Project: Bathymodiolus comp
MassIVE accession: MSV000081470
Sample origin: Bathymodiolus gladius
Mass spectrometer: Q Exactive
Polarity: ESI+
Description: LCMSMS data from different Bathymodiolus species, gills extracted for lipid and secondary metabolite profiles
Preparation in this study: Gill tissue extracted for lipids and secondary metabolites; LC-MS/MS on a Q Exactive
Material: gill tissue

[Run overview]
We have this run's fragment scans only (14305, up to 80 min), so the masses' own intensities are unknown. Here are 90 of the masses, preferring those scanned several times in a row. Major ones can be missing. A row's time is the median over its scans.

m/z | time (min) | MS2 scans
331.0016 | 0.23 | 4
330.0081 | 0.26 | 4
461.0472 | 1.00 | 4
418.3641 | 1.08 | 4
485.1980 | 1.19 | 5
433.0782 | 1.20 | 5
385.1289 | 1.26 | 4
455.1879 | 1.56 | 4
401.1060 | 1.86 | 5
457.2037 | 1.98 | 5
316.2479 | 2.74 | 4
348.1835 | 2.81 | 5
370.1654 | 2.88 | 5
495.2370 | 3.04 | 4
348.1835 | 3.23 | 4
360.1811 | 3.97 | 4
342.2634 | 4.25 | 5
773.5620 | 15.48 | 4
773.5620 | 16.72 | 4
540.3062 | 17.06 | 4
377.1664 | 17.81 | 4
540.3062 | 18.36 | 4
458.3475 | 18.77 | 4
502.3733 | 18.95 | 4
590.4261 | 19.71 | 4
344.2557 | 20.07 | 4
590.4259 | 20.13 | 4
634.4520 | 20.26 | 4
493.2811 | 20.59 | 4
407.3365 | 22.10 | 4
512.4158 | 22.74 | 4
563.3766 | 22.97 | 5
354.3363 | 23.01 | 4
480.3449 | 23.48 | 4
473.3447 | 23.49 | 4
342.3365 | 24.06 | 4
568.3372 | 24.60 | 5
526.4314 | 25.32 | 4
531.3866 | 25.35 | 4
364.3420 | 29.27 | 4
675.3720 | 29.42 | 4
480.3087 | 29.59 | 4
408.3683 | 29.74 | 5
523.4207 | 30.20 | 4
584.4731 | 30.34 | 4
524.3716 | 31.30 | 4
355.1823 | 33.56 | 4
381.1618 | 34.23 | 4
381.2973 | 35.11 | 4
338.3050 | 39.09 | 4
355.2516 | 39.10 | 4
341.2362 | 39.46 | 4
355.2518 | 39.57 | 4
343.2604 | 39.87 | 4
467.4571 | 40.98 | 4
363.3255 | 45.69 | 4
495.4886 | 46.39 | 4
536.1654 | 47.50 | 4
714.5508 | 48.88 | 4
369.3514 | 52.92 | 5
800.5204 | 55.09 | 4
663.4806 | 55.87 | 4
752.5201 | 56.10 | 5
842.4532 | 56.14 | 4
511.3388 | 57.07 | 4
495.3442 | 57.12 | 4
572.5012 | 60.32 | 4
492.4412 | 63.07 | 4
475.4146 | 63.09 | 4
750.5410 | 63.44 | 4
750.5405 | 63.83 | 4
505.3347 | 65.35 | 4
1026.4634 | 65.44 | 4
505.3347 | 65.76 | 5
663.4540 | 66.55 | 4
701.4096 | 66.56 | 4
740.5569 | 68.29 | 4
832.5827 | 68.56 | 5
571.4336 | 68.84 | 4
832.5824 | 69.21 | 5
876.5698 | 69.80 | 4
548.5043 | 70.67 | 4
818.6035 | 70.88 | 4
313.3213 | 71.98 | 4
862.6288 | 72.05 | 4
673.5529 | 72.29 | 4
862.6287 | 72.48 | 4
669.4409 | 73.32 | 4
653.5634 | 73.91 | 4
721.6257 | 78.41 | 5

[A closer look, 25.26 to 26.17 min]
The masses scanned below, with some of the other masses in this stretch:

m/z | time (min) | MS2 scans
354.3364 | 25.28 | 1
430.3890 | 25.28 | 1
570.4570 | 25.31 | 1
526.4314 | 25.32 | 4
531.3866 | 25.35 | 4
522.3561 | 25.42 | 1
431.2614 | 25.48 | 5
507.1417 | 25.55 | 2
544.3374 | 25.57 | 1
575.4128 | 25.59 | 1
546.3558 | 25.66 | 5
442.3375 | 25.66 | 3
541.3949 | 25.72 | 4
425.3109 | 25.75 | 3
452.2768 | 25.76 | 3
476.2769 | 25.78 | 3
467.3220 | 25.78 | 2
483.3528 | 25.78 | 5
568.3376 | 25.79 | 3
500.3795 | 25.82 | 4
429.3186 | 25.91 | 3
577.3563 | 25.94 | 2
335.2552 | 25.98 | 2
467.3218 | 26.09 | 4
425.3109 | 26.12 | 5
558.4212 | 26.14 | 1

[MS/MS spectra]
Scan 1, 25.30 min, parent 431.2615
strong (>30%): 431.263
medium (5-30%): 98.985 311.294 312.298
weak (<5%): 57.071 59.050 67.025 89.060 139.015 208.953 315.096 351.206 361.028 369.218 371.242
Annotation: The ion is C20H40NaO8+. This ion alone may not settle the call.

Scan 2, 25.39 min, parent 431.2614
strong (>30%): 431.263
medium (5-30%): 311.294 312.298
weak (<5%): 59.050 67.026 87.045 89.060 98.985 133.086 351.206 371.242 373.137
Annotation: The ion is C20H40NaO8+. This ion alone may not settle the call.

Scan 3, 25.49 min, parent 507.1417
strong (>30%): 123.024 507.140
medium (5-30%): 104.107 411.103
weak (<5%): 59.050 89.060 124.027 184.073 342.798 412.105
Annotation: Low-mass fragments fit 104.107 C5H14NO+. No formula scored well. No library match.

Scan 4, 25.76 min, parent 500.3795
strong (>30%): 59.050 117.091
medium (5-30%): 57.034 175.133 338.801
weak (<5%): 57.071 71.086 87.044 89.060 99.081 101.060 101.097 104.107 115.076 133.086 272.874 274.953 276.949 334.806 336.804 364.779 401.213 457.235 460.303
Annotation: [M+NH4]+ of C24H50O9: PPG (8), CC(O)COC(C)COC(C)COC(C)COC(C)COC(C)COC(C)COC(C)CO, or an isomer much like it.
Possible structures for C24H50O9 [M+NH4]+ (probability): PPG (8), CC(O)COC(C)COC(C)COC(C)COC(C)COC(C)COC(C)COC(C)CO: 36%; CC(O)COC(C)COC(C)COC(C)COCC(C)OCC(C)OCC(C)OCC(C)O: 10%; other: 54%
Peak assignments: 175.133 C9H19O3+; 117.091 C6H13O2+; 115.076 C6H11O2+; 59.050 C3H7O+; 57.034 C3H5O+

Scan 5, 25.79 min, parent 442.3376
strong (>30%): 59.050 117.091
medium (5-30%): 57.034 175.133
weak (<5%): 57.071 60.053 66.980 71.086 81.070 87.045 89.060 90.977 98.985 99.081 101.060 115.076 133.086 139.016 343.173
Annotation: [M+NH4]+ of C21H44O8: PPG (7), CC(O)COC(C)COC(C)COC(C)COC(C)COC(C)COC(C)CO, or an isomer much like it.
Possible structures for C21H44O8 [M+NH4]+ (probability): PPG (7), CC(O)COC(C)COC(C)COC(C)COC(C)COC(C)COC(C)CO: 34%; CC(O)COCC(C)OCC(C)OCC(C)OCC(C)OCC(C)OCC(C)O: 6%; other: 60%
Peak assignments: 175.133 C9H19O3+; 117.091 C6H13O2+; 89.060 C4H9O2+; 59.050 C3H7O+; 57.034 C3H5O+

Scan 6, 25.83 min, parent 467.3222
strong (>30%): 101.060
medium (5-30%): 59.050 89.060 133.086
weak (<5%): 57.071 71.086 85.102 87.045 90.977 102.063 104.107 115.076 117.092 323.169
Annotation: The ion is C23H47O9+.
Peak assignments: 133.086 C6H13O3+; 101.060 C5H9O2+; 89.060 C4H9O2+; 59.050 C3H7O+; 57.071 C4H9+

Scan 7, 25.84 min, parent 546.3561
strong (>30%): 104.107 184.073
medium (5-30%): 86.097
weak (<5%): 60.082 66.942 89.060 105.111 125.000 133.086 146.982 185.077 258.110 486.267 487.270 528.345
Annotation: Fragments are those of a lysophosphatidylcholine. Mass fits LPC 20:3, C28H52NO7P, as [M+H]+. The chain is known only by its carbons and double bonds.
Peak assignments: 184.073 C5H15NO4P+; 104.107 C5H14NO+; 86.097 C5H12N+

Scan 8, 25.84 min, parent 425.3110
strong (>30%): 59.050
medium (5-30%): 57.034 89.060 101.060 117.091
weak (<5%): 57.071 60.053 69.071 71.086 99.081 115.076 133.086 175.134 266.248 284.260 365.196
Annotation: [M+H]+ of PPG (7) (C21H44O8); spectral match. CC(O)COC(C)COC(C)COC(C)COC(C)COC(C)COC(C)CO.
Peak assignments: 175.134 C9H19O3+; 117.091 C6H13O2+; 115.076 C6H11O2+; 99.081 C6H11O+; 89.060 C4H9O2+ (*COC(C)CO); 59.050 C3H7O+; 57.034 C3H5O+

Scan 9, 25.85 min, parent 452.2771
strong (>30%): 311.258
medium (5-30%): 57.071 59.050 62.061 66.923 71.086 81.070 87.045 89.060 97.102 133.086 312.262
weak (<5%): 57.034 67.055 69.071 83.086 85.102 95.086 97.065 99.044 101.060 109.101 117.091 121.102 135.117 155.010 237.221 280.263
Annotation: Lipid: LPE 16:1 (C21H42NO7P, [M+H]+).
Peak assignments: 133.086 C6H13O3+; 121.102 C9H13+; 97.102 C7H13+; 95.086 C7H11+; 89.060 C4H9O2+; 87.045 C4H7O2+; 85.102 C6H13+; 83.086 C6H11+; 81.070 C6H9+; 71.086 C5H11+; 62.061 C2H8NO+; 59.050 C3H7O+; 57.071 C4H9+; 57.034 C3H5O+

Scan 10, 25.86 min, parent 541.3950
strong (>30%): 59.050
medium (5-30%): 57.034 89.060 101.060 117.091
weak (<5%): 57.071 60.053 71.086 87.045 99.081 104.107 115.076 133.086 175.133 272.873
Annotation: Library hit: PPG (9); C27H56O10; [M+H]+; CC(COC(C)COC(C)COC(C)COC(C)COC(C)COC(C)COC(C)CO)OCC(C)O. Stereochemistry is not determined.
Peak assignments: 175.133 C9H19O3+; 117.091 C6H13O2+; 115.076 C6H11O2+; 99.081 C6H11O+; 59.050 C3H7O+; 57.034 C3H5O+

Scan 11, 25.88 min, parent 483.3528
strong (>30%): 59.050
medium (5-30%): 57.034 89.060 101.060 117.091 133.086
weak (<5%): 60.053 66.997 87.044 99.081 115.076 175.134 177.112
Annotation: [M+H]+ of PPG (8) (C24H50O9); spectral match. CC(O)COC(C)COC(C)COC(C)COC(C)COC(C)COC(C)COC(C)CO.
Peak assignments: 175.134 C9H19O3+; 117.091 C6H13O2+; 115.076 C6H11O2+; 99.081 C6H11O+; 59.050 C3H7O+; 57.034 C3H5O+

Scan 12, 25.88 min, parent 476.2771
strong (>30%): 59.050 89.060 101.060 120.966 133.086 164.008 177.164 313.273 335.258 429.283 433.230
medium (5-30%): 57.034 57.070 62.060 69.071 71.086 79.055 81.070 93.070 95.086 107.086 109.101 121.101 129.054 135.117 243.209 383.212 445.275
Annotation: Fragments are those of a lysophosphatidylethanolamine. Mass fits LPE 18:3, C23H42NO7P, as [M+H]+.
Peak assignments: 177.164 C13H21+; 135.117 C10H15+; 133.086 C6H13O3+; 129.054 C6H9O3+; 121.101 C9H13+; 109.101 C8H13+; 107.086 C8H11+; 101.060 C5H9O2+; 95.086 C7H11+; 93.070 C7H9+; 89.060 C4H9O2+; 81.070 C6H9+; 79.055 C6H7+; 71.086 C5H11+; 69.071 C5H9+; 62.060 C2H8NO+; 59.050 C3H7O+; 57.070 C4H9+; 57.034 C3H5O+

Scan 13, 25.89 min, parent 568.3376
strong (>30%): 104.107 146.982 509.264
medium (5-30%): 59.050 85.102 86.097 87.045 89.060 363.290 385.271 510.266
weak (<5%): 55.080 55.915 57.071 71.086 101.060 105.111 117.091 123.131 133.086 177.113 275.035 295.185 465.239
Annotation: C28H52NNaO7P+; most likely C28H52NO7P as [M+Na]+. No structure assigned.
Peak assignments: 509.264 C25H43NaO7P+ (C3H9N lost); 363.290 C23H39O3+; 146.982 C2H5NaO4P+; 104.107 C5H14NO+; 87.045 C4H7O2+; 86.097 C5H12N+; 85.102 C6H13+; 59.050 C3H7O+

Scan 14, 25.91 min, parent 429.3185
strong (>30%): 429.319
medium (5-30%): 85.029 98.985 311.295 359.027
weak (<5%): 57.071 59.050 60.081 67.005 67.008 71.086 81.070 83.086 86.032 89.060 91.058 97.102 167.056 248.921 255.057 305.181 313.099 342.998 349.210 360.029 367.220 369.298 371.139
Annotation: Low-mass fragments fit 89.060 C4H9O2+, 85.029 C4H5O2+, 71.086 C5H11+, 60.081 C3H10N+. No formula scored well. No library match.

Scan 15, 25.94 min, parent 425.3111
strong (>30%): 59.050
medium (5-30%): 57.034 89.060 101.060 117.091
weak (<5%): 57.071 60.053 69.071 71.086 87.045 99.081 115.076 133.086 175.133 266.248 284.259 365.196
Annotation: Level 2: PPG (7) | C21H44O8 | [M+H]+ | CC(O)COC(C)COC(C)COC(C)COC(C)COC(C)COC(C)CO.
Peak assignments: 175.133 C9H19O3+; 117.091 C6H13O2+; 115.076 C6H11O2+; 99.081 C6H11O+; 89.060 C4H9O2+ (*COC(C)CO); 59.050 C3H7O+; 57.034 C3H5O+

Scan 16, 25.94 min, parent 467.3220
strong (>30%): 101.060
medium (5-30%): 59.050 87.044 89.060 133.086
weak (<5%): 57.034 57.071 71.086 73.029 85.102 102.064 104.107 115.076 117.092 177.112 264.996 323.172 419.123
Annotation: The ion is C23H47O9+.
Peak assignments: 133.086 C6H13O3+; 101.060 C5H9O2+; 89.060 C4H9O2+; 87.044 C4H7O2+; 59.050 C3H7O+

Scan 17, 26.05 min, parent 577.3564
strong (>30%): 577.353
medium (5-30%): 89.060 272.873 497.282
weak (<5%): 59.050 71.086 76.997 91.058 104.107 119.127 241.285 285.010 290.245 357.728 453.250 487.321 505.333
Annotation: Low-mass fragments fit 104.107 C5H14NO+, 89.060 C4H9O2+, 71.086 C5H11+. No formula scored well. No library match.

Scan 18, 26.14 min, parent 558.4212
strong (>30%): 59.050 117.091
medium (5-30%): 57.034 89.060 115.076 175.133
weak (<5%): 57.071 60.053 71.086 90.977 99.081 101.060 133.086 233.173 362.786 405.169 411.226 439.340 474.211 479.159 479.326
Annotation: [M+NH4]+ of C27H56O10; best candidate, uncertain: PPG (9), CC(O)COC(C)COC(C)COC(C)COC(C)COC(C)COC(C)COC(C)COC(C)CO.
Possible structures for C27H56O10 [M+NH4]+ (probability): PPG (9), CC(O)COC(C)COC(C)COC(C)COC(C)COC(C)COC(C)COC(C)COC(C)CO: 58%; other: 42%
Peak assignments: 175.133 C9H19O3+; 117.091 C6H13O2+; 115.076 C6H11O2+; 89.060 C4H9O2+; 59.050 C3H7O+; 57.034 C3H5O+

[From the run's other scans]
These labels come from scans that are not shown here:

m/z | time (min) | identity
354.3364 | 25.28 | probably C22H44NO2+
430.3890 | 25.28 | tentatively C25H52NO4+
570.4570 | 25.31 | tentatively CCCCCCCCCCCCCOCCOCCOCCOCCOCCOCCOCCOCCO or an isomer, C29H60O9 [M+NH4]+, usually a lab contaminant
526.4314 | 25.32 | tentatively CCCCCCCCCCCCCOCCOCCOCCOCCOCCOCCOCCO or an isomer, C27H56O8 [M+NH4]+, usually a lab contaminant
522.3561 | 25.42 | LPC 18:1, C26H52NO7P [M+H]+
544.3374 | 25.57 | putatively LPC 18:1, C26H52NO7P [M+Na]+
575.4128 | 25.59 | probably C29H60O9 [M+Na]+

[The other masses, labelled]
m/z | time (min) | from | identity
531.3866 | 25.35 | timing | probably [M+Na]+ of the molecule that gives 526.4314 (tentatively CCCCCCCCCCCCCOCCOCCOCCOCCOCCOCCOCCO or an isomer), usually a lab contaminant
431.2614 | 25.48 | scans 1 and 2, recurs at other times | probably C20H40NaO8+ (perhaps background, or a peak's tail)
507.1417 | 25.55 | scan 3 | unknown
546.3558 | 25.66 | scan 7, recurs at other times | LPC 20:3, C28H52NO7P [M+H]+ (perhaps background, or a peak's tail)
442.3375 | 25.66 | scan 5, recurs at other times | PPG (7) or an isomer, C21H44O8 [M+NH4]+, usually a lab contaminant (perhaps background, or a peak's tail)
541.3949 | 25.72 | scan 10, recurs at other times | putatively PPG (9), C27H56O10 [M+H]+, usually a lab contaminant (perhaps background, or a peak's tail)
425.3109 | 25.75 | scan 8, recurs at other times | putatively PPG (7), C21H44O8 [M+H]+, usually a lab contaminant (perhaps background, or a peak's tail)
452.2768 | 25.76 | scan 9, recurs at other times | LPE 16:1, C21H42NO7P [M+H]+ (perhaps background, or a peak's tail)
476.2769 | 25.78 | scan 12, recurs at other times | LPE 18:3, C23H42NO7P [M+H]+ (perhaps background, or a peak's tail)
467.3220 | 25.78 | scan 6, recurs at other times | C23H47O9+ (perhaps background, or a peak's tail)
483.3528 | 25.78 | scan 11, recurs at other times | putatively PPG (8), C24H50O9 [M+H]+, usually a lab contaminant (perhaps background, or a peak's tail)
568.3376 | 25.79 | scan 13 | probably C28H52NO7P [M+Na]+
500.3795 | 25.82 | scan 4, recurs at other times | PPG (8) or an isomer, C24H50O9 [M+NH4]+, usually a lab contaminant (perhaps background, or a peak's tail)
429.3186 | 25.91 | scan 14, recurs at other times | unknown (perhaps background, or a peak's tail)
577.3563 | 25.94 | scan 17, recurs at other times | unknown (perhaps background, or a peak's tail)
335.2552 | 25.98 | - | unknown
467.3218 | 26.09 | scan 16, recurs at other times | C23H47O9+ (perhaps background, or a peak's tail)
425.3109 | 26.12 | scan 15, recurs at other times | putatively PPG (7), C21H44O8 [M+H]+, usually a lab contaminant (perhaps background, or a peak's tail)
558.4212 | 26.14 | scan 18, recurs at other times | tentatively PPG (9), C27H56O10 [M+NH4]+, usually a lab contaminant (perhaps background, or a peak's tail)

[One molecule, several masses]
- At 25.32 min, 2 masses probably come from one molecule, tentatively CCCCCCCCCCCCCOCCOCCOCCOCCOCCOCCOCCO or an isomer (C27H56O8), usually a lab contaminant: 526.4314 [M+NH4]+ and 531.3866 [M+Na]+.